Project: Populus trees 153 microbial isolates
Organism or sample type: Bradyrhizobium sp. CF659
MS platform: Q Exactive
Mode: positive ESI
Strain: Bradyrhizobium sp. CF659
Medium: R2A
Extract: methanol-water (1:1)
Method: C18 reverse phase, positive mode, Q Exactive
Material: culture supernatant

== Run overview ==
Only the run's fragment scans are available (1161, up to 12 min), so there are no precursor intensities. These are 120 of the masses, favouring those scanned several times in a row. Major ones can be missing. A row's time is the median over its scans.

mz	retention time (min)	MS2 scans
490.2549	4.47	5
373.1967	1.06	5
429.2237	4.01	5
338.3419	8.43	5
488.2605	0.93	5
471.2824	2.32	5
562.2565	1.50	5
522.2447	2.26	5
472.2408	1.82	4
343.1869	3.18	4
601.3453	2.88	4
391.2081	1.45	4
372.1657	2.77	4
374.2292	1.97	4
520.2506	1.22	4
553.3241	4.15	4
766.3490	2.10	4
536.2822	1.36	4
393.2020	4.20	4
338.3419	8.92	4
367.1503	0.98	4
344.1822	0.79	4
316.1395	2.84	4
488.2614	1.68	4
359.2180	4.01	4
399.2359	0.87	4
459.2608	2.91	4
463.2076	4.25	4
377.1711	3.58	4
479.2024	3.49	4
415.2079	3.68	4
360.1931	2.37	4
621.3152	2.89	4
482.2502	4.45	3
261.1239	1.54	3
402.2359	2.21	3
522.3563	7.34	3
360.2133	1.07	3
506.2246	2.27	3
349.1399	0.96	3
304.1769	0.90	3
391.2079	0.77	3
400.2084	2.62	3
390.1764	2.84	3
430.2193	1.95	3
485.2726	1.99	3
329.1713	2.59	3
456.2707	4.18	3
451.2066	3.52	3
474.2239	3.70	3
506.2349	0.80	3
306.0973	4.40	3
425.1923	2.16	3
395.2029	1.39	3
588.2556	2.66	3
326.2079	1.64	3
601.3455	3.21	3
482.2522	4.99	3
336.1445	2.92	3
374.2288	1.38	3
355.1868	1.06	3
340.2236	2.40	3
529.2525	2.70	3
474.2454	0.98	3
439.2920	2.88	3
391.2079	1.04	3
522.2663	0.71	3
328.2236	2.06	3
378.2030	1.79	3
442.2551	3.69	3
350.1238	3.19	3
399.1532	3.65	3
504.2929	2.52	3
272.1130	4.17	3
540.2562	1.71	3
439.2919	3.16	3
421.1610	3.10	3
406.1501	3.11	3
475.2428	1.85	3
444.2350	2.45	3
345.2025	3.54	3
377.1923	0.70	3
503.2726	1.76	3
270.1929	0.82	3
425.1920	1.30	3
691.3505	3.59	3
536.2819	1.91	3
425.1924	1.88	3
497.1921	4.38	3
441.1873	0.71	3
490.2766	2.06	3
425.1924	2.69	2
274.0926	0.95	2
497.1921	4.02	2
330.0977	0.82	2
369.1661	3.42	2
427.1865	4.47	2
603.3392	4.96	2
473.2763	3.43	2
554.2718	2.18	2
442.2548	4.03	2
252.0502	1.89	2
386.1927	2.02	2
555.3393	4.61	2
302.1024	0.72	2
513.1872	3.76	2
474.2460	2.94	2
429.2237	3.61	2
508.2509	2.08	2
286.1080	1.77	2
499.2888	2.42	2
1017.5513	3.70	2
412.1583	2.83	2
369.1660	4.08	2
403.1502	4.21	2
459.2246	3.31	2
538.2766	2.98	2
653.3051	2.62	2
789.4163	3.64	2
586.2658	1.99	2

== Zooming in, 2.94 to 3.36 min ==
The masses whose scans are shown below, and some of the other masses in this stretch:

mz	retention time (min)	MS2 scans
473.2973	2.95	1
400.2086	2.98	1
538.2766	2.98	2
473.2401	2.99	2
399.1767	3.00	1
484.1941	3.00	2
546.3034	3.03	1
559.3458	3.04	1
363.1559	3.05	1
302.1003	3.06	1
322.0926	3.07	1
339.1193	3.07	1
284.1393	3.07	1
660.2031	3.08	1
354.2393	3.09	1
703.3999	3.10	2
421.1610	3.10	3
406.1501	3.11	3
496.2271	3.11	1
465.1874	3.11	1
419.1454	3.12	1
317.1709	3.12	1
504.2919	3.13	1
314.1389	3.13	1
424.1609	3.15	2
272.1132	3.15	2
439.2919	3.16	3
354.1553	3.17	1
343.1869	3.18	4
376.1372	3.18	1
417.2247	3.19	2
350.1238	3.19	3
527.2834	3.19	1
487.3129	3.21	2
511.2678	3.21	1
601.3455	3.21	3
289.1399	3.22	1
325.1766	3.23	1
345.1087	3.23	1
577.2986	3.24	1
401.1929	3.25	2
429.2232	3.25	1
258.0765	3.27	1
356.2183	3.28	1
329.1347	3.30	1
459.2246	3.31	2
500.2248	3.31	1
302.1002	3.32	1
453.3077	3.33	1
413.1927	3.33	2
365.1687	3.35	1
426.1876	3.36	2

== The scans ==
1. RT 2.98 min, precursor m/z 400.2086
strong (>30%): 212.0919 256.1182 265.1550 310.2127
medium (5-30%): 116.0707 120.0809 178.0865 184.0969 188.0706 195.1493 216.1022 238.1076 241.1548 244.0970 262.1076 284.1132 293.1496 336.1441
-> Ion C18H30N3O7+, likely [M+H]+ of C18H29N3O7; structure open. Estimated probability 0.82.

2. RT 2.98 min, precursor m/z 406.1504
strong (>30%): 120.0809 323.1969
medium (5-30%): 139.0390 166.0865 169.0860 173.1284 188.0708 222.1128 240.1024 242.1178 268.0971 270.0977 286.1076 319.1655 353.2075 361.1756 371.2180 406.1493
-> The ion is C20H24NO8+. Estimated probability 0.91. Likely class: Carboxylic acids and derivatives.

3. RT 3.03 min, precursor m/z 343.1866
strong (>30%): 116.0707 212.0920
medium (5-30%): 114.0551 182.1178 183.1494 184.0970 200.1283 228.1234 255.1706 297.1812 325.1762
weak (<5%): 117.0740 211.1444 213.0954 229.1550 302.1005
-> Ion C16H27N2O6+, likely [M+H]+ of C16H26N2O6; structure open. This scan alone may not settle the call. Estimated probability 0.90.

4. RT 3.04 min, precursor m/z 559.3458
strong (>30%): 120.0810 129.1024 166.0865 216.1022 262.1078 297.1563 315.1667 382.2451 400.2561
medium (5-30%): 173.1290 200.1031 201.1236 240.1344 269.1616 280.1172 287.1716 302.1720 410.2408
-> Best ion formula, uncertain: C25H47N6O8+. Estimated probability 0.84.

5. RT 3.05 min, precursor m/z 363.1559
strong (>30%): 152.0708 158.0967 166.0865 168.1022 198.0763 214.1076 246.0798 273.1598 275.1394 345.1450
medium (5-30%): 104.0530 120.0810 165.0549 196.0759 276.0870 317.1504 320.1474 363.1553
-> Ion C18H23N2O6+, likely [M+H]+ of C18H22N2O6; structure open. Estimated probability 0.93.

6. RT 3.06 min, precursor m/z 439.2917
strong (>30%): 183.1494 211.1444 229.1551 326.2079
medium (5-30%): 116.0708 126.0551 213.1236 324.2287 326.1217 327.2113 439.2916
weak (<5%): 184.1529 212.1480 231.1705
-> Ion C22H39N4O5+, likely [M+H]+ of C22H38N4O5; structure open. Estimated probability 0.98.
Possible structures for C22H38N4O5 [M+H]+ (probability): CC(C)CC(N)C(=O)N1CCCC1C(=O)N1CCCC1C(=O)NC(CC(C)C)C(=O)O: 0.09; CCC(C)C(N)C(=O)N1CCCC1C(=O)N1CCCC1C(=O)NC(CC(C)C)C(=O)O (in silico): 0.07; CCC(C)C(NC(=O)C1CCCN1C(=O)C1CCCN1C(=O)C(N)CC(C)C)C(=O)O (in silico): 0.04; CCC(C)C(N)C(=O)N1CCCC1C(=O)N1CCCC1C(=O)NC(C(=O)O)C(C)CC (in silico): 0.04; other: 0.76

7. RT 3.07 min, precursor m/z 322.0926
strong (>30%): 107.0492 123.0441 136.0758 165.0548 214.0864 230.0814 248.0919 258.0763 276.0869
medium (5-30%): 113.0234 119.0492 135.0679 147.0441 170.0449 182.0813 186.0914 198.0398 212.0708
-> The ion is C15H16NO7+. Estimated probability 1.00.

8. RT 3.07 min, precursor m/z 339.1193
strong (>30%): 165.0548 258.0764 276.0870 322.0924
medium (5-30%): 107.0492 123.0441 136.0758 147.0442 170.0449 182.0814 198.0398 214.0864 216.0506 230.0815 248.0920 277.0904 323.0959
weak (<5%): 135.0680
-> The ion is C15H19N2O7+. Estimated probability 1.00.

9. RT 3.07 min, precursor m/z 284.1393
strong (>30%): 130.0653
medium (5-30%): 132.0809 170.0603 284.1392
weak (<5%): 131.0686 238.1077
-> [M+H]+, C16H17N3O2, O=C1NC(Cc2c[nH]c3ccccc23)C(=O)N2CCCC12, cyclo(L-Trp-L-Pro) [level 2]

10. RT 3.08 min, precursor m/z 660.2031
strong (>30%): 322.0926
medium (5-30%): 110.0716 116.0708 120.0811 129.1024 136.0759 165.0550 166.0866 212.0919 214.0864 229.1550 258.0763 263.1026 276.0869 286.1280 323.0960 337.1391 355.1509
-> Ion C30H34N3O14+, likely [2M+NH4]+ of C15H15NO7; structure open. This ion alone may not settle the call. Estimated probability 0.80.

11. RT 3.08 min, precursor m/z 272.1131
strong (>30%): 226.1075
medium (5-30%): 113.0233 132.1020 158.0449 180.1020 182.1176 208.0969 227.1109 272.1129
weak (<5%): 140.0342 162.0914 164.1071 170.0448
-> Ion C12H18NO6+, likely [M+H]+ of C12H17NO6; structure open. Estimated probability 0.95.

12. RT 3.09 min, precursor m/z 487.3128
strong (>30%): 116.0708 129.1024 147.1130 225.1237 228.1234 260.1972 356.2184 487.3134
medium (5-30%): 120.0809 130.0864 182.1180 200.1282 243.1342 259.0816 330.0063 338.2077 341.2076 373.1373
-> Ion C23H43N4O7+, likely [M+H]+ of C23H42N4O7; structure open. Estimated probability 0.93.

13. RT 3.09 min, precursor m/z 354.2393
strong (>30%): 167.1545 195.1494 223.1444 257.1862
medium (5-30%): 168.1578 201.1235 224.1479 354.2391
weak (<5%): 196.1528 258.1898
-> Ion C18H32N3O4+, likely [M+H]+ of C18H31N3O4; structure open. Estimated probability 0.92.

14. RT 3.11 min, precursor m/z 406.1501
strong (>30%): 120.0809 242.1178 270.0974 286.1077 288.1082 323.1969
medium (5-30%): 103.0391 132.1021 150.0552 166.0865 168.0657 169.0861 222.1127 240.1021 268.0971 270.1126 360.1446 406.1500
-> Best ion formula, uncertain: C20H24NO8+. Estimated probability 0.75.

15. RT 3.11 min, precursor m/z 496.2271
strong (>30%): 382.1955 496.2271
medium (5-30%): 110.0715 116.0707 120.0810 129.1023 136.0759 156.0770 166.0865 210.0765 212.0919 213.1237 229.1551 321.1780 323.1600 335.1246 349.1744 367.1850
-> Mass differences fit C5H7NO3 to 367.1850. Small ions: 156.0770 C6H10N3O2+, 136.0759 C8H10NO+, 116.0707 C5H10NO2+, 110.0715 C5H8N3+. Tentative formulas, best first: C23H34N3O9+ 0.12. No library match.

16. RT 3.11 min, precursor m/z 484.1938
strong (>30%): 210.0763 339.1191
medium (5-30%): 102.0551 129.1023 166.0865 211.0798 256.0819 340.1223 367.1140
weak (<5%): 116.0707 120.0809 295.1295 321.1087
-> Small ions: 102.0551 C4H8NO2+. Tentative formulas, best first: C22H34N3O5S2+ 0.35. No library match.

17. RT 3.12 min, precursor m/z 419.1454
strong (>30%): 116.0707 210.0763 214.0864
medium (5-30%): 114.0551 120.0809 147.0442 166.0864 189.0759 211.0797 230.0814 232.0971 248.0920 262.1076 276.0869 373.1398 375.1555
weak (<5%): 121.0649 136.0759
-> Formula only (level 4): C20H22N2O8, [M+H]+.

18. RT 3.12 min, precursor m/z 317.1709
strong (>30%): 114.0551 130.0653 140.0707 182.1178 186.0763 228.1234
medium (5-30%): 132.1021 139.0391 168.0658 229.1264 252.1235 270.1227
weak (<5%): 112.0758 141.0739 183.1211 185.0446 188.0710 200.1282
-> Ion C14H25N2O6+, likely [M+H]+ of C14H24N2O6; structure open. Estimated probability 0.98. Likely class: Carboxylic acids and derivatives.

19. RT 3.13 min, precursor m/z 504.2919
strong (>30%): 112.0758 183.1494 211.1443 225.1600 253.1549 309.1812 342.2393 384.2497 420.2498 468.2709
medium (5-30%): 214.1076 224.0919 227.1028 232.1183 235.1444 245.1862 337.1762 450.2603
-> Ion C23H42N3O9+, likely [M+H]+ of C23H41N3O9; structure open. Estimated probability 0.95.

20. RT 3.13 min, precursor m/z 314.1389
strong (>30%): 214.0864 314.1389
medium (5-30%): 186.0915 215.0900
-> Best ion formula, uncertain: C18H20NO4+. Estimated probability 0.82.

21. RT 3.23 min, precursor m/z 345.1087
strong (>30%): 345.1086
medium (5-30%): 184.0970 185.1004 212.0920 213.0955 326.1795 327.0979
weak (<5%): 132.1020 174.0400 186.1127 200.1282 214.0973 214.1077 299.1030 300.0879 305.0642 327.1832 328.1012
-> Mass differences fit H2O to 327.0979, CH3NO to 300.0879, CH2O2 to 299.1030. Best ion formula, uncertain: C17H17N2O6+. This scan alone may not settle the call.

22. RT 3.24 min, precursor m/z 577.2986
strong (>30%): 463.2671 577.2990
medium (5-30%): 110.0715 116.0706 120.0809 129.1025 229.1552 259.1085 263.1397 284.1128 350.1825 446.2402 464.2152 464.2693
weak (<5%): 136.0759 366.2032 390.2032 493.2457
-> Small ions: 116.0706 C5H10NO2+, 110.0715 C5H8N3+. No formula scored well. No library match.

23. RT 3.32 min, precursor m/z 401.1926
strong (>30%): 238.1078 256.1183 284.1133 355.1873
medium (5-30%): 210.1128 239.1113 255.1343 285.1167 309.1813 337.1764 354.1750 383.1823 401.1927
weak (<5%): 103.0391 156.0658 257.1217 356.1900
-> Ion C18H29N2O8+, likely [M+H]+ of C18H28N2O8; structure open. Estimated probability 0.87.

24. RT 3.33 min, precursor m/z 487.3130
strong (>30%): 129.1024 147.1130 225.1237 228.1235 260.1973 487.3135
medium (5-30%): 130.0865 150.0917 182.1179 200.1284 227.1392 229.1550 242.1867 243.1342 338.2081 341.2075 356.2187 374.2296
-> Ion C23H43N4O7+, likely [M+H]+ of C23H42N4O7; structure open. Estimated probability 0.93.

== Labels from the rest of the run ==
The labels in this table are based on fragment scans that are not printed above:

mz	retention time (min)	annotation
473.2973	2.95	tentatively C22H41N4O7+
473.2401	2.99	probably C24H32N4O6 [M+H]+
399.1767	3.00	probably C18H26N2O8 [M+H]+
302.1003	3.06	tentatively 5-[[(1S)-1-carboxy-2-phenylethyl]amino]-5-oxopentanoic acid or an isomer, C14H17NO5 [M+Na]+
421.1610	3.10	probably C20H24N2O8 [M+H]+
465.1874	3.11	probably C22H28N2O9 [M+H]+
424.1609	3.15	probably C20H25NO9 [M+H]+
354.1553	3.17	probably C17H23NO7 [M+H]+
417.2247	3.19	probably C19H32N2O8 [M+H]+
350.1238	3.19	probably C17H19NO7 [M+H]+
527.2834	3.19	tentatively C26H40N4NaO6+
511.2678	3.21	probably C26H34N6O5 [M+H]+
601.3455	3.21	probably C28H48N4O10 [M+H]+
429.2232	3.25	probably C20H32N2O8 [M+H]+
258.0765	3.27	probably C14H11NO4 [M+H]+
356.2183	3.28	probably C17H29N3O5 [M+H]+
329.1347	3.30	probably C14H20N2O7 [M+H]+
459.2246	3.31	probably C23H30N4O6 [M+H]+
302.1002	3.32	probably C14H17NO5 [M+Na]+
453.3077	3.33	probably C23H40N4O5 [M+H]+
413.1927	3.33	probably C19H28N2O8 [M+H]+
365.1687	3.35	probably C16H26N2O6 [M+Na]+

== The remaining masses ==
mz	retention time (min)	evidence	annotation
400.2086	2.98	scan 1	probably C18H29N3O7 [M+H]+
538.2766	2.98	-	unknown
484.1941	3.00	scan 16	unknown
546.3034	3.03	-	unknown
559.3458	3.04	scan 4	tentatively C25H47N6O8+
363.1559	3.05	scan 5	probably C18H22N2O6 [M+H]+
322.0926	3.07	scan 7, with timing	probably [M+H]+ of the molecule that gives 660.2031 (C15H15NO7)
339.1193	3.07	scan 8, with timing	probably [M+NH4]+ of the molecule that gives 660.2031 (C15H15NO7)
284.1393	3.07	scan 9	putatively cyclo(L-Trp-L-Pro), C16H17N3O2 [M+H]+
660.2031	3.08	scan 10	probably C15H15NO7 [2M+NH4]+
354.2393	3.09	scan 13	probably C18H31N3O4 [M+H]+
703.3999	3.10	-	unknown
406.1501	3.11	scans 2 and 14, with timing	probably [M+H-H2O]+ of the molecule that gives 424.1609 (C20H25NO9)
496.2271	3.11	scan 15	unknown
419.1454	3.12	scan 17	probably C20H22N2O8 [M+H]+
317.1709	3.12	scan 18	probably C14H24N2O6 [M+H]+
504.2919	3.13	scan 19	probably C23H41N3O9 [M+H]+
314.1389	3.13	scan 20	tentatively C18H20NO4+
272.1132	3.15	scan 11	probably C12H17NO6 [M+H]+
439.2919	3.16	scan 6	probably C22H38N4O5 [M+H]+
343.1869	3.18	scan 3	probably C16H26N2O6 [M+H]+
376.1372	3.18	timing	probably [M+Na]+ of the molecule that gives 354.1553 (C17H23NO7)
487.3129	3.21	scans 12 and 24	probably C23H42N4O7 [M+H]+
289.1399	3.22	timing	probably [M+NH4]+ of the molecule that gives 272.1132 (C12H17NO6)
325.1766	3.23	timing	probably [M+H-H2O]+ of the molecule that gives 343.1869 (C16H26N2O6)
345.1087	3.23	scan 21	tentatively C17H17N2O6+
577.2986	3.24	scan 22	unknown
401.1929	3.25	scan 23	probably C18H28N2O8 [M+H]+
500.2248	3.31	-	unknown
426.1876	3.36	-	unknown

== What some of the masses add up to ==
- At 3.08 min, 3 masses probably come from one molecule, C15H15NO7: 660.2031 [2M+NH4]+, 322.0926 [M+H]+ and 339.1193 [M+NH4]+.
- At 3.15 min, 2 masses probably come from one molecule, C20H25NO9: 424.1609 [M+H]+ and 406.1501 [M+H-H2O]+.
- At 3.15 min, 2 masses probably come from one molecule, C12H17NO6: 272.1132 [M+H]+ and 289.1399 [M+NH4]+.
- At 3.17 min, 2 masses probably come from one molecule, C17H23NO7: 354.1553 [M+H]+ and 376.1372 [M+Na]+.
- At 3.18 min, 2 masses probably come from one molecule, C16H26N2O6: 343.1869 [M+H]+ and 325.1766 [M+H-H2O]+.